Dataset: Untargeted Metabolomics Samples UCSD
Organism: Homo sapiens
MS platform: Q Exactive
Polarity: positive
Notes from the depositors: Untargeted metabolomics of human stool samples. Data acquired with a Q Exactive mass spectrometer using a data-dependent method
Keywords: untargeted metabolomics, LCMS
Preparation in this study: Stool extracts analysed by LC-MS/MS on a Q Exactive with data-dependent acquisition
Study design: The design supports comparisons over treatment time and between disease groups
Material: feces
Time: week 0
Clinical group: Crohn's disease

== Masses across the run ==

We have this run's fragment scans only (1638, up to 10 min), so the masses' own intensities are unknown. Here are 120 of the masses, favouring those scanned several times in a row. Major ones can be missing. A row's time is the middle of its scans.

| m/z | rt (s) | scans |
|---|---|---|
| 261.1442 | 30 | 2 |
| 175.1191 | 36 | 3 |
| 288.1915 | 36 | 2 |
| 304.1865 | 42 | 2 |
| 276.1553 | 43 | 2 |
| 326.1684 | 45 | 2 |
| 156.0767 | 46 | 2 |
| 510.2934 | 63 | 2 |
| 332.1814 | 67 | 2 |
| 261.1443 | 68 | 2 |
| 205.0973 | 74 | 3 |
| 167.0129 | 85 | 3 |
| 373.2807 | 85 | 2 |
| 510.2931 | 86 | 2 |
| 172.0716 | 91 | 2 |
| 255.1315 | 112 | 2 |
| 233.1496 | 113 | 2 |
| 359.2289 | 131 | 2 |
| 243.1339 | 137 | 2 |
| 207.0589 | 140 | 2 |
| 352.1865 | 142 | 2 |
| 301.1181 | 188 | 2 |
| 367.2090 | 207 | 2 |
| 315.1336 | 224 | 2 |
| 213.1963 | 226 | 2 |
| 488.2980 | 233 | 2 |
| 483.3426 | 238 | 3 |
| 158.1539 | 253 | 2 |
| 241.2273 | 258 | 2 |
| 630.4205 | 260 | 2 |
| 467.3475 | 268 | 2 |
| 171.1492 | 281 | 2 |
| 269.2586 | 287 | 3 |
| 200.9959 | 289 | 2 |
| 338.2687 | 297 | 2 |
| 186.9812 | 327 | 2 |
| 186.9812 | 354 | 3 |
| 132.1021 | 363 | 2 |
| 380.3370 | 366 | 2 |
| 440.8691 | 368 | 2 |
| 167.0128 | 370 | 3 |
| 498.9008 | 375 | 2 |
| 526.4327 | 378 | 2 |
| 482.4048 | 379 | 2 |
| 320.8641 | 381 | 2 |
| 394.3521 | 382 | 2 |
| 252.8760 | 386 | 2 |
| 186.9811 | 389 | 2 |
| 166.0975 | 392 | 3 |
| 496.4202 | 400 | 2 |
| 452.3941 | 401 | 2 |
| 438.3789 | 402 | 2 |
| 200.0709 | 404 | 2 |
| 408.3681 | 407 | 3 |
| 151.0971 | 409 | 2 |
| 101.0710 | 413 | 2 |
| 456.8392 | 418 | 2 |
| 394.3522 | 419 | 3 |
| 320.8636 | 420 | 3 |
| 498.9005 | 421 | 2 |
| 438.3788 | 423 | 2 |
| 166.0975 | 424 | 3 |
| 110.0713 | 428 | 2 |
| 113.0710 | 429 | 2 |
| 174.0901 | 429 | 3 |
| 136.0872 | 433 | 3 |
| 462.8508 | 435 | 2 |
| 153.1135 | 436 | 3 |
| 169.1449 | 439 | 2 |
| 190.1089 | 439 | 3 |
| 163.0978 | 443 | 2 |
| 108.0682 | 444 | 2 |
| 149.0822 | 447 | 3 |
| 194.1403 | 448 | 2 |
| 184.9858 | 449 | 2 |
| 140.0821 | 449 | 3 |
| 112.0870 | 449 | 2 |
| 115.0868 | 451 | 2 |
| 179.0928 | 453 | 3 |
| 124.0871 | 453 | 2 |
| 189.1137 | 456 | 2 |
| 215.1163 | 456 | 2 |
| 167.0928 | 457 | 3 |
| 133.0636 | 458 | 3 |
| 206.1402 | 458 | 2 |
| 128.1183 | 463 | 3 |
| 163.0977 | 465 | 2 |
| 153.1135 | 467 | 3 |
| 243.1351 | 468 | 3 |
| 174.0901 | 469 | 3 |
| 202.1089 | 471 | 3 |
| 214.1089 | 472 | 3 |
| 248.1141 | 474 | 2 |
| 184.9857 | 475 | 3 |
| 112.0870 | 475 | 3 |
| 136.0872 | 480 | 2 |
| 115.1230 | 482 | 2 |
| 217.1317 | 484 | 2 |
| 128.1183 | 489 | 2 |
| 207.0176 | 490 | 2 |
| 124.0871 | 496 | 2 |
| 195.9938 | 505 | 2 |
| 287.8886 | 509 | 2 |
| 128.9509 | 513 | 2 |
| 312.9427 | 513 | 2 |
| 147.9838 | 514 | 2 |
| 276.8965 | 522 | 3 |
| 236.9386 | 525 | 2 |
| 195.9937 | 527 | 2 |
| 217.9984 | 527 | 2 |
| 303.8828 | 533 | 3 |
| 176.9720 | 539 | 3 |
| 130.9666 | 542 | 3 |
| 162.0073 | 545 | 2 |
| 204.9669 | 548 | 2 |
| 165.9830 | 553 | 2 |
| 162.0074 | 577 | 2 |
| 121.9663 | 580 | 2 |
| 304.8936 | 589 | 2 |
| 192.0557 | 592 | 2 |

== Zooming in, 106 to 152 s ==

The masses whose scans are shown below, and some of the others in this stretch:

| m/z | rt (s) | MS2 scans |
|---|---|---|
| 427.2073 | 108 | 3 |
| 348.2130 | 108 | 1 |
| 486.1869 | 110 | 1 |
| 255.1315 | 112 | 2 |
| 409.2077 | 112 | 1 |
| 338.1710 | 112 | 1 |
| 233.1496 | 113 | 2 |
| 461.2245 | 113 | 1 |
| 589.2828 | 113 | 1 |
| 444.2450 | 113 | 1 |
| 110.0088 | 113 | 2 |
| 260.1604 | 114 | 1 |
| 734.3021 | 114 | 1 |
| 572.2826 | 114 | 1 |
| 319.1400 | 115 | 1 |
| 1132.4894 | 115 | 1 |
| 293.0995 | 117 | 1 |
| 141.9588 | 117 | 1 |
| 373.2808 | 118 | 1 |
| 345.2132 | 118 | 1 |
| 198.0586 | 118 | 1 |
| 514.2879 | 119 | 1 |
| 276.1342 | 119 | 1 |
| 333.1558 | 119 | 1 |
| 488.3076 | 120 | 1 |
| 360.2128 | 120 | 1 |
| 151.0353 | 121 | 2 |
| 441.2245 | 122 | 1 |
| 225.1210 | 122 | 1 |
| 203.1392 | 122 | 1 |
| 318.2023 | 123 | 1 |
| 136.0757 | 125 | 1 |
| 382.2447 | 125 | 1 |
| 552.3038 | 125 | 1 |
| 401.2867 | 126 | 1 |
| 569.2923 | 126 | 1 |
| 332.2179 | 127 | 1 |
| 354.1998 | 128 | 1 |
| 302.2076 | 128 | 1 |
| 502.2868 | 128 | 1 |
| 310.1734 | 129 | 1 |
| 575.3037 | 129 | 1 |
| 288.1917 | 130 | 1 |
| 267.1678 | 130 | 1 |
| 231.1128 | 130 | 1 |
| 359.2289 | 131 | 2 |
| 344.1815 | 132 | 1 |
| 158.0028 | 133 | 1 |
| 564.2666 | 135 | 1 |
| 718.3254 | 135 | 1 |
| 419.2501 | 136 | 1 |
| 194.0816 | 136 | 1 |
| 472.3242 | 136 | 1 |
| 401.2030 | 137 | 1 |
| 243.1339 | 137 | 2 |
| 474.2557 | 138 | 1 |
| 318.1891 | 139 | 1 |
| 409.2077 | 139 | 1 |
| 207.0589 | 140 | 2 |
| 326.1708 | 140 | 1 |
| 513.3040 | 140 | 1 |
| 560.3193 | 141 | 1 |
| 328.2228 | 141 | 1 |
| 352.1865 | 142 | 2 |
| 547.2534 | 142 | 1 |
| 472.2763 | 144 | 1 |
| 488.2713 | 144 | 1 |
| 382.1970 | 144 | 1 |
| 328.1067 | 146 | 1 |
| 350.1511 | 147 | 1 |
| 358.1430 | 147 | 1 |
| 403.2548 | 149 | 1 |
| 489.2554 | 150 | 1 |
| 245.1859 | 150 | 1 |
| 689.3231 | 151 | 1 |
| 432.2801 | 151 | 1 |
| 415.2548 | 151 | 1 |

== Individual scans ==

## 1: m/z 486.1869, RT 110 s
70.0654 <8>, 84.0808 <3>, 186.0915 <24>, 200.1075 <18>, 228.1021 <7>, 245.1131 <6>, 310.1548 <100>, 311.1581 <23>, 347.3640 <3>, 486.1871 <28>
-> [M+H]+ of C24H27N3O8; a weak lead is Cc1nccn1CC1CCc2c(c3cccc(OC4OC(C(=O)O)C(O)C(O)C4O)c3n2C)C1=O or something close to it. Estimated probability 0.59.
Peak assignments:
- 70.0654 C4H8N+
- 186.0915 C12H12NO+
- 200.1075 C13H14NO+
- 228.1021 C14H14NO2+
- 245.1131 C10H17N2O5+
- 310.1548 C18H20N3O2+
- 486.1871 C24H28N3O8+ (precursor)

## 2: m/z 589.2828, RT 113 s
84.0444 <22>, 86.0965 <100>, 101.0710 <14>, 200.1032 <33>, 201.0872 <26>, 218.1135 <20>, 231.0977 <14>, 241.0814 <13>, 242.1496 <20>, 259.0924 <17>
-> Fragments with one fitting formula: 101.0710 C4H9N2O+, 86.0965 C5H12N+, 84.0444 C4H6NO+. Often a marker: 86.0965 (leucine or isoleucine immonium), 84.0444 (glutamate or glutamine fragment); isomers are possible. Candidate ion formulas, none certain: C24H41N6O11+ 0.26.

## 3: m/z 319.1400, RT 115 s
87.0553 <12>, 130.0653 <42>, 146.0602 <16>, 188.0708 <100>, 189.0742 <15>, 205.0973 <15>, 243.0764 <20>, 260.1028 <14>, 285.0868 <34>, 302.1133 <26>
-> [M+H]+ of C15H18N4O4; probably Asn-Trp, NC(=O)CC(N)C(=O)NC(Cc1c[nH]c2ccccc12)C(=O)O or a near isomer. Estimated probability 0.72. Class: Carboxylic acids and derivatives.
Peak assignments:
- 87.0553 C3H7N2O+
- 130.0653 C9H8N+
- 146.0602 C9H8NO+
- 188.0708 C11H10NO2+
- 205.0973 C11H13N2O2+
- 243.0764 C13H11N2O3+
- 260.1028 C13H14N3O3+
- 302.1133 C15H16N3O4+

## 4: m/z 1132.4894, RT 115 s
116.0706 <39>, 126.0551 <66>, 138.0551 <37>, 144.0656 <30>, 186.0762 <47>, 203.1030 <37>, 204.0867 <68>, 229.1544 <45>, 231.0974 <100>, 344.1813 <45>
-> Fragments with one fitting formula: 144.0656 C6H10NO3+, 138.0551 C7H8NO2+, 126.0551 C6H8NO2+, 116.0706 C5H10NO2+.

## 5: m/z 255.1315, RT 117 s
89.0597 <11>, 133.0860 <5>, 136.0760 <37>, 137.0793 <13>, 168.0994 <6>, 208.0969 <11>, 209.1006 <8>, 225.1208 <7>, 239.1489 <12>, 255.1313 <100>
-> Likely formula C10H20N2O4 ([M+Na]+, ion C10H20N2NaO4+). Estimated probability 0.85.
Peak assignments:
- 89.0597 C4H9O2+
- 133.0860 C6H13O3+
- 136.0760 C8H10NO+
- 168.0994 C7H15NNaO2+
- 225.1208 C9H18N2NaO3+
- 255.1313 C10H20N2NaO4+ (precursor)

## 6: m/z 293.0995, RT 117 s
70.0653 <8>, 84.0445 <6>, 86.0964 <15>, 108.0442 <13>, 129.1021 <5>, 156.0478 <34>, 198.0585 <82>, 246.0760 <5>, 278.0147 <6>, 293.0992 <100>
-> Fragments with one fitting formula: 129.1021 C6H13N2O+, 108.0442 C6H6NO+, 86.0964 C5H12N+, 84.0445 C4H6NO+, 70.0653 C4H8N+. Often a marker: 86.0964 (leucine or isoleucine immonium); isomers are possible.

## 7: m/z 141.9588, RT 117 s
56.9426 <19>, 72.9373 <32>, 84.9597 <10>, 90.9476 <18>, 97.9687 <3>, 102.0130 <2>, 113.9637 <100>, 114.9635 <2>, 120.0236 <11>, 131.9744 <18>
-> Likely inorganic or metal-containing ion. Estimated probability 0.80.

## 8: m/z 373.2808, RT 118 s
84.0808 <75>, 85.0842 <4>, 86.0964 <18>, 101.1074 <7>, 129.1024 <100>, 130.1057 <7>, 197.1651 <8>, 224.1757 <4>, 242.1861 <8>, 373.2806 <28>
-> [M+H]+ of C18H36N4O4; a weak lead is Leu-Lys-Leu, CC(C)CC(N)C(=O)NC(CCCCN)C(=O)NC(CC(C)C)C(=O)O or something close to it. Estimated probability 0.52. Class: Polypeptides.
Peak assignments:
- 84.0808 C5H10N+
- 86.0964 C5H12N+
- 101.1074 C5H13N2+
- 129.1024 C6H13N2O+
- 197.1651 C11H21N2O+
- 224.1757 C12H22N3O+
- 242.1861 C12H24N3O2+
- 373.2806 C18H37N4O4+ (precursor)

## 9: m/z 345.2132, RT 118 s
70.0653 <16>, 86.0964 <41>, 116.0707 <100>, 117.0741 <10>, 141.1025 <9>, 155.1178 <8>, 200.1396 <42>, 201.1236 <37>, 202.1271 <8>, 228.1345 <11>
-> Likely formula C15H28N4O5 ([M+H]+, ion C15H29N4O5+). Estimated probability 0.85.
Peak assignments:
- 70.0653 C4H8N+
- 86.0964 C5H12N+
- 116.0707 C5H10NO2+
- 141.1025 C7H13N2O+
- 155.1178 C8H15N2O+
- 200.1396 C9H18N3O2+
- 201.1236 C9H17N2O3+
- 228.1345 C10H18N3O3+

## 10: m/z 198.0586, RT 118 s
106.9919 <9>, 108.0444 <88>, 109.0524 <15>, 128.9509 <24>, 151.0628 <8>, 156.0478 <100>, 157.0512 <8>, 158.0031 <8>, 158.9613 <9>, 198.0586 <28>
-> Ion formula probably C9H12NO2S+. Estimated probability 0.89.
Peak assignments:
- 108.0444 C6H6NO+
- 109.0524 C6H7NO+•
- 156.0478 C7H10NOS+
- 198.0586 C9H12NO2S+ (precursor)

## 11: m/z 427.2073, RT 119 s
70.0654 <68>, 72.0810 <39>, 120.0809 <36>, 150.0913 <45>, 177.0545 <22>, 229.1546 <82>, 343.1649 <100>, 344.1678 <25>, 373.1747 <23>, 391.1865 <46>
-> Ion formula probably C20H31N2O8+. Estimated probability 0.77.
Peak assignments:
- 70.0654 C4H8N+
- 72.0810 C4H10N+
- 120.0809 C8H10N+
- 150.0913 C9H12NO+
- 177.0545 C10H9O3+
- 229.1546 C11H21N2O3+
- 343.1649 C19H23N2O4+
- 391.1865 C20H27N2O6+

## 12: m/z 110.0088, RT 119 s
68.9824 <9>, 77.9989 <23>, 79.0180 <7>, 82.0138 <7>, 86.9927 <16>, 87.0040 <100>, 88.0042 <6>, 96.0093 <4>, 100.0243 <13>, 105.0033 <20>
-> Likely magnesium adduct ion: MgC3H4NO2+. Estimated probability 0.94.

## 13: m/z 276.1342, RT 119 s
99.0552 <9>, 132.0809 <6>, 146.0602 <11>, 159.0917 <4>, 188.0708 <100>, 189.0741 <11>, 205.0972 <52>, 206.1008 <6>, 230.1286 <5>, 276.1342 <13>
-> [M+H]+ of C14H17N3O3; probably Alanyl-tryptophan, CC(N)C(=O)NC(Cc1c[nH]c2ccccc12)C(=O)O or a near isomer. Estimated probability 0.74.
Peak assignments:
- 99.0552 C4H7N2O+
- 132.0809 C9H10N+
- 146.0602 C9H8NO+
- 159.0917 C10H11N2+
- 188.0708 C11H10NO2+
- 205.0972 C11H13N2O2+
- 230.1286 C13H16N3O+
- 276.1342 C14H18N3O3+ (precursor)

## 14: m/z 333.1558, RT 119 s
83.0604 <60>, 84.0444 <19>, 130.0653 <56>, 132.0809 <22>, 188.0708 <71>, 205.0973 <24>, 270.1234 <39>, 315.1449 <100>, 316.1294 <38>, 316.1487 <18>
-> [M+H]+ of C16H20N4O4; a weak lead is Glutaminyl-tryptophan, NC(=O)CCC(N)C(=O)NC(Cc1c[nH]c2ccccc12)C(=O)O or something close to it. Estimated probability 0.64. Class: Carboxylic acids and derivatives.
Peak assignments:
- 83.0604 C4H7N2+
- 84.0444 C4H6NO+
- 130.0653 C9H8N+
- 132.0809 C9H10N+
- 188.0708 C11H10NO2+
- 205.0973 C11H13N2O2+
- 270.1234 C15H16N3O2+
- 315.1449 C16H19N4O3+
- 316.1294 C16H18N3O4+

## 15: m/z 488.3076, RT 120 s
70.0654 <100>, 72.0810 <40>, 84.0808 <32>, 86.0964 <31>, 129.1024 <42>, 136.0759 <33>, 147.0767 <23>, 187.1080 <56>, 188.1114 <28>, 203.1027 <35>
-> Likely formula C22H41N5O7 ([M+H]+, ion C22H42N5O7+). A better scan would help confirm this. Estimated probability 0.91.
Peak assignments:
- 70.0654 C4H8N+
- 72.0810 C4H10N+
- 84.0808 C5H10N+
- 86.0964 C5H12N+
- 129.1024 C6H13N2O+
- 136.0759 C8H10NO+
- 147.0767 C5H11N2O3+
- 187.1080 C8H15N2O3+
- 203.1027 C8H15N2O4+

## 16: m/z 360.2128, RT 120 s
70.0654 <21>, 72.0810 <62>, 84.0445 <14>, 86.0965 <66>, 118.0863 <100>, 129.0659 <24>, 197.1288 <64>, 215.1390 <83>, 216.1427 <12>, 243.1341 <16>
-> [M+H]+ of C16H29N3O6; a weak lead is Glu-Ile-Val, CCC(C)C(NC(=O)C(N)CCC(=O)O)C(=O)NC(C(=O)O)C(C)C or something close to it. Estimated probability 0.51.
Candidates for C16H29N3O6 [M+H]+, with the chance of each:
- 0.34 Glu-Ile-Val, CCC(C)C(NC(=O)C(N)CCC(=O)O)C(=O)NC(C(=O)O)C(C)C
- 0.09 Glu-Leu-Val, CC(C)CC(NC(=O)C(N)CCC(=O)O)C(=O)NC(C(=O)O)C(C)C
- 0.57 none of these
Peak assignments:
- 70.0654 C4H8N+
- 72.0810 C4H10N+
- 84.0445 C4H6NO+
- 86.0965 C5H12N+
- 118.0863 C5H12NO2+
- 129.0659 C5H9N2O2+
- 197.1288 C10H17N2O2+
- 215.1390 C10H19N2O3+
- 243.1341 C11H19N2O4+

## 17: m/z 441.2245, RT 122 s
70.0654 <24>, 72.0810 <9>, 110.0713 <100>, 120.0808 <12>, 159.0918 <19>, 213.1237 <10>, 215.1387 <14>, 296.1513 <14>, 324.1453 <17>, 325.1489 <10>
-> [M+H]+ of C22H28N6O4; a weak lead is CC(C)C(NC(=O)C(Cc1c[nH]c2ccccc12)NC(=O)C(N)Cc1cnc[nH]1)C(=O)O or something close to it. Estimated probability 0.54.
Peak assignments:
- 70.0654 C4H8N+
- 72.0810 C4H10N+
- 110.0713 C5H8N3+
- 120.0808 C8H10N+
- 159.0918 C10H11N2+
- 213.1237 C10H17N2O3+
- 215.1387 C10H19N2O3+
- 296.1513 C16H18N5O+
- 324.1453 C17H18N5O2+

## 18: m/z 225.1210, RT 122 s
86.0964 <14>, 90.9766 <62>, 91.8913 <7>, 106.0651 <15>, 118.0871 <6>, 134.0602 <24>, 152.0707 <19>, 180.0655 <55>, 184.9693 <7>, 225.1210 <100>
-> Composition C9H18N2NaO3+; not identified further. Another ion of the same compound would help confirm this.

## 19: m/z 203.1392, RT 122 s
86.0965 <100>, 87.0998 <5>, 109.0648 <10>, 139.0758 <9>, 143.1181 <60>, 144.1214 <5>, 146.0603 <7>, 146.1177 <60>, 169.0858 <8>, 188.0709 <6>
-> [M+H]+ of C9H18N2O3; a weak lead is methyl (2S)-2-[(2-aminoacetyl)amino]-4-methylpentanoate, COC(=O)C(CC(C)C)NC(=O)CN or something close to it. Estimated probability 0.64.
Peak assignments:
- 86.0965 C5H12N+
- 109.0648 C7H9O+
- 139.0758 C8H11O2+
- 143.1181 C7H15N2O+
- 146.1177 C7H16NO2+

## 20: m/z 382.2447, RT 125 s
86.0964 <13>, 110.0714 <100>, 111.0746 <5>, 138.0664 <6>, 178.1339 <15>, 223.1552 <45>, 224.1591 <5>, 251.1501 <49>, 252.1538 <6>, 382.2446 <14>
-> Likely formula C18H31N5O4 ([M+H]+, ion C18H32N5O4+). Estimated probability 1.00.
Candidates for C18H31N5O4 [M+H]+, with the chance of each:
- 0.16 CC(C)CC(NC(=O)C(CC(C)C)NC(=O)C(N)Cc1cnc[nH]1)C(=O)O
- 0.08 CCC(C)C(NC(=O)C(CC(C)C)NC(=O)C(N)Cc1cnc[nH]1)C(=O)O
- 0.08 CCC(C)C(NC(=O)C(NC(=O)C(N)Cc1cnc[nH]1)C(C)CC)C(=O)O
- 0.06 CCC(C)C(NC(=O)C(N)Cc1cnc[nH]1)C(=O)NC(CC(C)C)C(=O)O
- 0.62 none of these
Peak assignments:
- 86.0964 C5H12N+
- 110.0714 C5H8N3+
- 138.0664 C6H8N3O+
- 178.1339 C10H16N3+
- 223.1552 C11H19N4O+
- 251.1501 C12H19N4O2+
- 382.2446 C18H32N5O4+ (precursor)

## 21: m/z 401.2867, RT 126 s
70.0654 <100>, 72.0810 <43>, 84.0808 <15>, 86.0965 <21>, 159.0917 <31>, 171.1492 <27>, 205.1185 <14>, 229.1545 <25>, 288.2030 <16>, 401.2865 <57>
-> [M+H]+ of C18H36N6O4; probably leucylleucylarginine, CC(C)CC(N)C(=O)NC(CC(C)C)C(=O)NC(CCCN=C(N)N)C(=O)O or a near isomer. Estimated probability 0.81.
Peak assignments:
- 70.0654 C4H8N+
- 72.0810 C4H10N+
- 84.0808 C5H10N+
- 86.0965 C5H12N+
- 159.0917 C10H11N2+
- 171.1492 C9H19N2O+
- 205.1185 C8H17N2O4+
- 229.1545 C11H21N2O3+
- 288.2030 C12H26N5O3+
- 401.2865 C18H37N6O4+ (precursor)

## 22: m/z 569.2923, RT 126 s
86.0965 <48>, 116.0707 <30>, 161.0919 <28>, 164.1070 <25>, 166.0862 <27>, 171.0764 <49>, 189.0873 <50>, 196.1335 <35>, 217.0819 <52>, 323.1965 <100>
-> Ion formula probably C25H41N6O9+. Another ion of the same compound would help confirm this. Estimated probability 0.55.
Peak assignments:
- 86.0965 C5H12N+
- 116.0707 C5H10NO2+
- 161.0919 C6H13N2O3+
- 164.1070 C10H14NO+
- 166.0862 C9H12NO2+
- 171.0764 C7H11N2O3+
- 189.0873 C7H13N2O4+
- 196.1335 C11H18NO2+
- 217.0819 C8H13N2O5+
- 323.1965 C17H27N2O4+

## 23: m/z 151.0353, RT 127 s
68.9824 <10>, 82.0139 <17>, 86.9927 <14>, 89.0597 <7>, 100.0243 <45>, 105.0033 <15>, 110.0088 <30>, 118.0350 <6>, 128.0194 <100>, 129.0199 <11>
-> Likely magnesium adduct ion: MgC5H7N2O2+. Estimated probability 0.79.

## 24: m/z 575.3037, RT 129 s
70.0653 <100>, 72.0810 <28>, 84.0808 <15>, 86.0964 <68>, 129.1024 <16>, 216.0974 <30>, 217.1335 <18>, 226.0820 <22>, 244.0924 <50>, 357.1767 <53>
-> Likely formula C24H42N6O10 ([M+H]+, ion C24H43N6O10+). Estimated probability 0.86.
Peak assignments:
- 70.0653 C4H8N+
- 72.0810 C4H10N+
- 84.0808 C5H10N+
- 86.0964 C5H12N+
- 129.1024 C6H13N2O+
- 216.0974 C8H14N3O4+
- 217.1335 C13H17N2O+
- 226.0820 C9H12N3O4+
- 244.0924 C9H14N3O5+

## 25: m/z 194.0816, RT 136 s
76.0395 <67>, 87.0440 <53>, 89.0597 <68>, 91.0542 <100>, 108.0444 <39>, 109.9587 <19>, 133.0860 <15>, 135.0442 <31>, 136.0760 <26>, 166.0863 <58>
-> Likely formula C10H11NO3 ([M+H]+, ion C10H12NO3+). Estimated probability 0.79.
Candidates for C10H11NO3 [M+H]+, with the chance of each:
- 0.26 Phenylacetylglycine, O=C(O)CNC(=O)Cc1ccccc1
- 0.74 none of these
Peak assignments:
- 76.0395 C2H6NO2+
- 87.0440 C4H7O2+
- 89.0597 C4H9O2+
- 91.0542 C7H7+
- 108.0444 C6H6NO+
- 135.0442 C8H7O2+
- 136.0760 C8H10NO+
- 166.0863 C9H12NO2+

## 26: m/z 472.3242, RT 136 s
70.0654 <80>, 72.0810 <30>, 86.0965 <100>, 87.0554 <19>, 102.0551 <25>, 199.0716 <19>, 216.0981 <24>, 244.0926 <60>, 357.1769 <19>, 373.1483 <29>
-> Fragments with one fitting formula: 102.0551 C4H8NO2+, 87.0554 C3H7N2O+, 86.0965 C5H12N+, 72.0810 C4H10N+, 70.0654 C4H8N+. Often a marker: 86.0965 (leucine or isoleucine immonium), 70.0654 (proline immonium); isomers are possible.

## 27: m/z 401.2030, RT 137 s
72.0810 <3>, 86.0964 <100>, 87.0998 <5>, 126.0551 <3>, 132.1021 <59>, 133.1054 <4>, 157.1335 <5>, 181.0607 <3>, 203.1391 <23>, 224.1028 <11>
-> Ion formula probably C17H29N4O7+. Estimated probability 0.67.
Peak assignments:
- 86.0964 C5H12N+
- 132.1021 C6H14NO2+
- 157.1335 C8H17N2O+
- 203.1391 C9H19N2O3+
- 224.1028 C10H14N3O3+

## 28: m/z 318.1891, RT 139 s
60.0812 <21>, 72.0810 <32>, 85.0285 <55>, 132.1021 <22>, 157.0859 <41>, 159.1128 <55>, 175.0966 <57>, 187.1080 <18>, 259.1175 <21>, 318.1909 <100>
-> Likely formula C15H27NO6 ([M+H]+, ion C15H28NO6+). Estimated probability 0.73.
Peak assignments:
- 60.0812 C3H10N+
- 72.0810 C4H10N+
- 85.0285 C4H5O2+
- 132.1021 C6H14NO2+
- 157.0859 C8H13O3+
- 175.0966 C8H15O4+
- 259.1175 C12H19O6+
- 318.1909 C15H28NO6+ (precursor)

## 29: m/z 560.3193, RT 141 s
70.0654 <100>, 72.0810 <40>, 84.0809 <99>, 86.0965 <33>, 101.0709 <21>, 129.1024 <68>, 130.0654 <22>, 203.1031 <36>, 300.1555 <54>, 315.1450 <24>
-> Fragments with one fitting formula: 130.0654 C9H8N+, 129.1024 C6H13N2O+, 101.0709 C4H9N2O+, 86.0965 C5H12N+, 84.0809 C5H10N+, 72.0810 C4H10N+, 70.0654 C4H8N+. Often a marker: 130.0654 (indole methylene), 86.0965 (leucine or isoleucine immonium), 84.0809 (lysine or pipecolate immonium); isomers are possible.

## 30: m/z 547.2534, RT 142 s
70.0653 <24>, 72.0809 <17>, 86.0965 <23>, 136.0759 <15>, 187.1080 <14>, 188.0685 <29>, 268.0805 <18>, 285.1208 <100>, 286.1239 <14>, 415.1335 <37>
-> Fragments with one fitting formula: 136.0759 C8H10NO+, 86.0965 C5H12N+, 72.0809 C4H10N+, 70.0653 C4H8N+. Often a marker: 136.0759 (tyrosine immonium), 86.0965 (leucine or isoleucine immonium), 70.0653 (proline immonium); isomers are possible.

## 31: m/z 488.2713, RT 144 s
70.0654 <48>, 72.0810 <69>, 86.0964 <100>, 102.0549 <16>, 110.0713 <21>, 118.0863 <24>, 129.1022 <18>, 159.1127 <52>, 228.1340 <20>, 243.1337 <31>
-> Likely formula C21H37N5O8 ([M+H]+, ion C21H38N5O8+). A better scan would help confirm this. Estimated probability 0.93.
Peak assignments:
- 70.0654 C4H8N+
- 72.0810 C4H10N+
- 86.0964 C5H12N+
- 102.0549 C4H8NO2+
- 110.0713 C5H8N3+
- 118.0863 C5H12NO2+
- 129.1022 C6H13N2O+
- 159.1127 C7H15N2O2+
- 228.1340 C10H18N3O3+
- 243.1337 C11H19N2O4+

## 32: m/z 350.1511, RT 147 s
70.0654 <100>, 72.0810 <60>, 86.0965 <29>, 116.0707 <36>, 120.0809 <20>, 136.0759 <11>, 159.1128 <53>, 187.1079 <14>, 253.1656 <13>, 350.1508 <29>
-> Fragments with one fitting formula: 159.1128 C7H15N2O2+, 136.0759 C8H10NO+, 120.0809 C8H10N+, 116.0707 C5H10NO2+, 86.0965 C5H12N+, 72.0810 C4H10N+, 70.0654 C4H8N+. Often a marker: 120.0809 (phenylalanine immonium), 86.0965 (leucine or isoleucine immonium), 70.0654 (proline immonium); isomers are possible.

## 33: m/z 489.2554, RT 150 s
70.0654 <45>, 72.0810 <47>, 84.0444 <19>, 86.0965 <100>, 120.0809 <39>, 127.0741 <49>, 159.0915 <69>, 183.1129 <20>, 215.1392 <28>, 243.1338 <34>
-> Likely formula C21H36N4O9 ([M+H]+, ion C21H37N4O9+). A better scan would help confirm this. Estimated probability 0.85.
Peak assignments:
- 70.0654 C4H8N+
- 72.0810 C4H10N+
- 84.0444 C4H6NO+
- 86.0965 C5H12N+
- 120.0809 C8H10N+
- 159.0915 C10H11N2+
- 183.1129 C9H15N2O2+
- 215.1392 C10H19N2O3+
- 243.1338 C11H19N2O4+

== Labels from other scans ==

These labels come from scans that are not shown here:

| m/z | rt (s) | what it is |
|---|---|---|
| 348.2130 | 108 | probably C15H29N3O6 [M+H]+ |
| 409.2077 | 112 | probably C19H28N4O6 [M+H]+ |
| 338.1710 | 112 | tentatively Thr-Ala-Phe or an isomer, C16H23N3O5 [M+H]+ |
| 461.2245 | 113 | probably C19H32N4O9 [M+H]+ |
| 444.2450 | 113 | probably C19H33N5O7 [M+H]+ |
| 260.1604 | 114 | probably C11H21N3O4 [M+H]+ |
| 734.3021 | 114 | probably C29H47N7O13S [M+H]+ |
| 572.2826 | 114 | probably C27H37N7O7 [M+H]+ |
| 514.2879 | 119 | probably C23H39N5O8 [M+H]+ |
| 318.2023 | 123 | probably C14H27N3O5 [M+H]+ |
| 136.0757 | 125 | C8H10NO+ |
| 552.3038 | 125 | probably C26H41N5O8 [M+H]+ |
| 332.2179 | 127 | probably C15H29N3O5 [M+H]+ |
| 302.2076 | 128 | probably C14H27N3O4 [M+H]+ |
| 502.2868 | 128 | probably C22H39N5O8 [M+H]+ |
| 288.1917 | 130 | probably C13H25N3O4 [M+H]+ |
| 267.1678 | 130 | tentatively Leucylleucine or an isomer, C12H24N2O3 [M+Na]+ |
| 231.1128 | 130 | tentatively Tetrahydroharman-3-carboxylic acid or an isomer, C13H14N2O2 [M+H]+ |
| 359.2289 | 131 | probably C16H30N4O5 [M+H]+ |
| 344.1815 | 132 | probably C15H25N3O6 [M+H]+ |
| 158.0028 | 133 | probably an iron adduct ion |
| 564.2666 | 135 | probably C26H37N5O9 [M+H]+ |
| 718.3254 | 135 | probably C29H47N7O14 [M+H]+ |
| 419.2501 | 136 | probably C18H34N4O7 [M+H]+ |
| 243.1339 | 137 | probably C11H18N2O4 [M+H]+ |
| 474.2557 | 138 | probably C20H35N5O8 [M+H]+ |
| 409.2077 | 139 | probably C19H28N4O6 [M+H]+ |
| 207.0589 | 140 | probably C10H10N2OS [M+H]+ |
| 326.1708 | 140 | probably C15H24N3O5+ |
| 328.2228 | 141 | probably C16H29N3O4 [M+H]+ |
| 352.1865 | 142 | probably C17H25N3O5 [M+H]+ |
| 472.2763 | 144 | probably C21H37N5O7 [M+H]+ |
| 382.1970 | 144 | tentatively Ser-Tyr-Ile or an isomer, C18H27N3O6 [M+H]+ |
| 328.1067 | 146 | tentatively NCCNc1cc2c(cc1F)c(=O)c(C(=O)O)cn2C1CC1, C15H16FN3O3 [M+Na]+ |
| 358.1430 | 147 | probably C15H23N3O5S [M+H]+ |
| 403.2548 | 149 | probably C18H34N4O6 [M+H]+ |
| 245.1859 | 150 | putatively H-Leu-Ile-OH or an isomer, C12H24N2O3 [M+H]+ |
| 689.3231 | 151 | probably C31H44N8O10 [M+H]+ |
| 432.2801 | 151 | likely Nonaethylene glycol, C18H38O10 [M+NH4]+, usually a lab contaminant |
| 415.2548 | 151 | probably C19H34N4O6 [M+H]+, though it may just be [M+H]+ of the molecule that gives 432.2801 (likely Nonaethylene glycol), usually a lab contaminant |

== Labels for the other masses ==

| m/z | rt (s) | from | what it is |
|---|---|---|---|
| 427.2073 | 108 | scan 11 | tentatively C20H31N2O8+ |
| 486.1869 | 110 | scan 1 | tentatively Cc1nccn1CC1CCc2c(c3cccc(OC4OC(C(=O)O)C(O)C(O)C4O)c3n2C)C1=O or an isomer, C24H27N3O8 [M+H]+ |
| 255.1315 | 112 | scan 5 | probably C10H20N2O4 [M+Na]+ |
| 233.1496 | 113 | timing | probably [M+H]+ of the molecule that gives 255.1315 (C10H20N2O4) |
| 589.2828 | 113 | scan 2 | unlabelled |
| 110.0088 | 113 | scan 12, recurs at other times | probably a magnesium adduct ion (perhaps background, or a peak's tail) |
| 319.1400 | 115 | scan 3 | likely Asn-Trp or an isomer, C15H18N4O4 [M+H]+ |
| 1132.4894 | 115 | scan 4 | unlabelled |
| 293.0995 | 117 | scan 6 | unlabelled |
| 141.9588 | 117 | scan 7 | probably an inorganic or metal-containing ion |
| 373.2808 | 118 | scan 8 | tentatively Leu-Lys-Leu or an isomer, C18H36N4O4 [M+H]+ |
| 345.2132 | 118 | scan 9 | probably C15H28N4O5 [M+H]+ |
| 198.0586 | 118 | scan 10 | tentatively C9H12NO2S+ |
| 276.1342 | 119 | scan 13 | likely Alanyl-tryptophan or an isomer, C14H17N3O3 [M+H]+ |
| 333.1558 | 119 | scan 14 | tentatively Glutaminyl-tryptophan or an isomer, C16H20N4O4 [M+H]+ |
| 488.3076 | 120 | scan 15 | probably C22H41N5O7 [M+H]+ |
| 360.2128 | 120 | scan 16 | tentatively Glu-Ile-Val or an isomer, C16H29N3O6 [M+H]+ |
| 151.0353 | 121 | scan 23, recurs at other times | probably a magnesium adduct ion (perhaps background, or a peak's tail) |
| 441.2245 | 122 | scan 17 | tentatively CC(C)C(NC(=O)C(Cc1c[nH]c2ccccc12)NC(=O)C(N)Cc1cnc[nH]1)C(=O)O or an isomer, C22H28N6O4 [M+H]+ |
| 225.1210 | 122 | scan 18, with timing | probably [M+Na]+ of the molecule that gives 203.1392 (C9H18N2O3) |
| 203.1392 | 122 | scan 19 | tentatively methyl (2S)-2-[(2-aminoacetyl)amino]-4-methylpentanoate or an isomer, C9H18N2O3 [M+H]+ |
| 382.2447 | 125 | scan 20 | probably C18H31N5O4 [M+H]+ |
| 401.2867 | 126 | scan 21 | likely leucylleucylarginine or an isomer, C18H36N6O4 [M+H]+ |
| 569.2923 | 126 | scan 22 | tentatively C25H41N6O9+ |
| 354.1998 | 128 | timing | probably [M+Na]+ of the molecule that gives 332.2179 (C15H29N3O5) |
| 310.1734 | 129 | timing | probably [M+Na]+ of the molecule that gives 288.1917 (C13H25N3O4) |
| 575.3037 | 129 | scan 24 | probably C24H42N6O10 [M+H]+ |
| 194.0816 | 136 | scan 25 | probably C10H11NO3 [M+H]+ |
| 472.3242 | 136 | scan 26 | unlabelled |
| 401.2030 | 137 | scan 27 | tentatively C17H29N4O7+ |
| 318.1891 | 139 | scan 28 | probably C15H27NO6 [M+H]+ |
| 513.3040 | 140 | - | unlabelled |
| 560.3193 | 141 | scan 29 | unlabelled |
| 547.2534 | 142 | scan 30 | unlabelled |
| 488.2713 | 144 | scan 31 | probably C21H37N5O8 [M+H]+ |
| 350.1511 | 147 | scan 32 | unlabelled |
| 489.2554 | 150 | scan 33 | probably C21H36N4O9 [M+H]+ |

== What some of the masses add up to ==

- At 112 s, 2 masses probably come from one molecule, C10H20N2O4: 255.1315 [M+Na]+ and 233.1496 [M+H]+.
- At 122 s, 2 masses probably come from one molecule, tentatively methyl (2S)-2-[(2-aminoacetyl)amino]-4-methylpentanoate or an isomer (C9H18N2O3): 203.1392 [M+H]+ and 225.1210 [M+Na]+.
- At 127 s, 2 masses probably come from one molecule, C15H29N3O5: 332.2179 [M+H]+ and 354.1998 [M+Na]+.
- At 130 s, 2 masses probably come from one molecule, C13H25N3O4: 288.1917 [M+H]+ and 310.1734 [M+Na]+.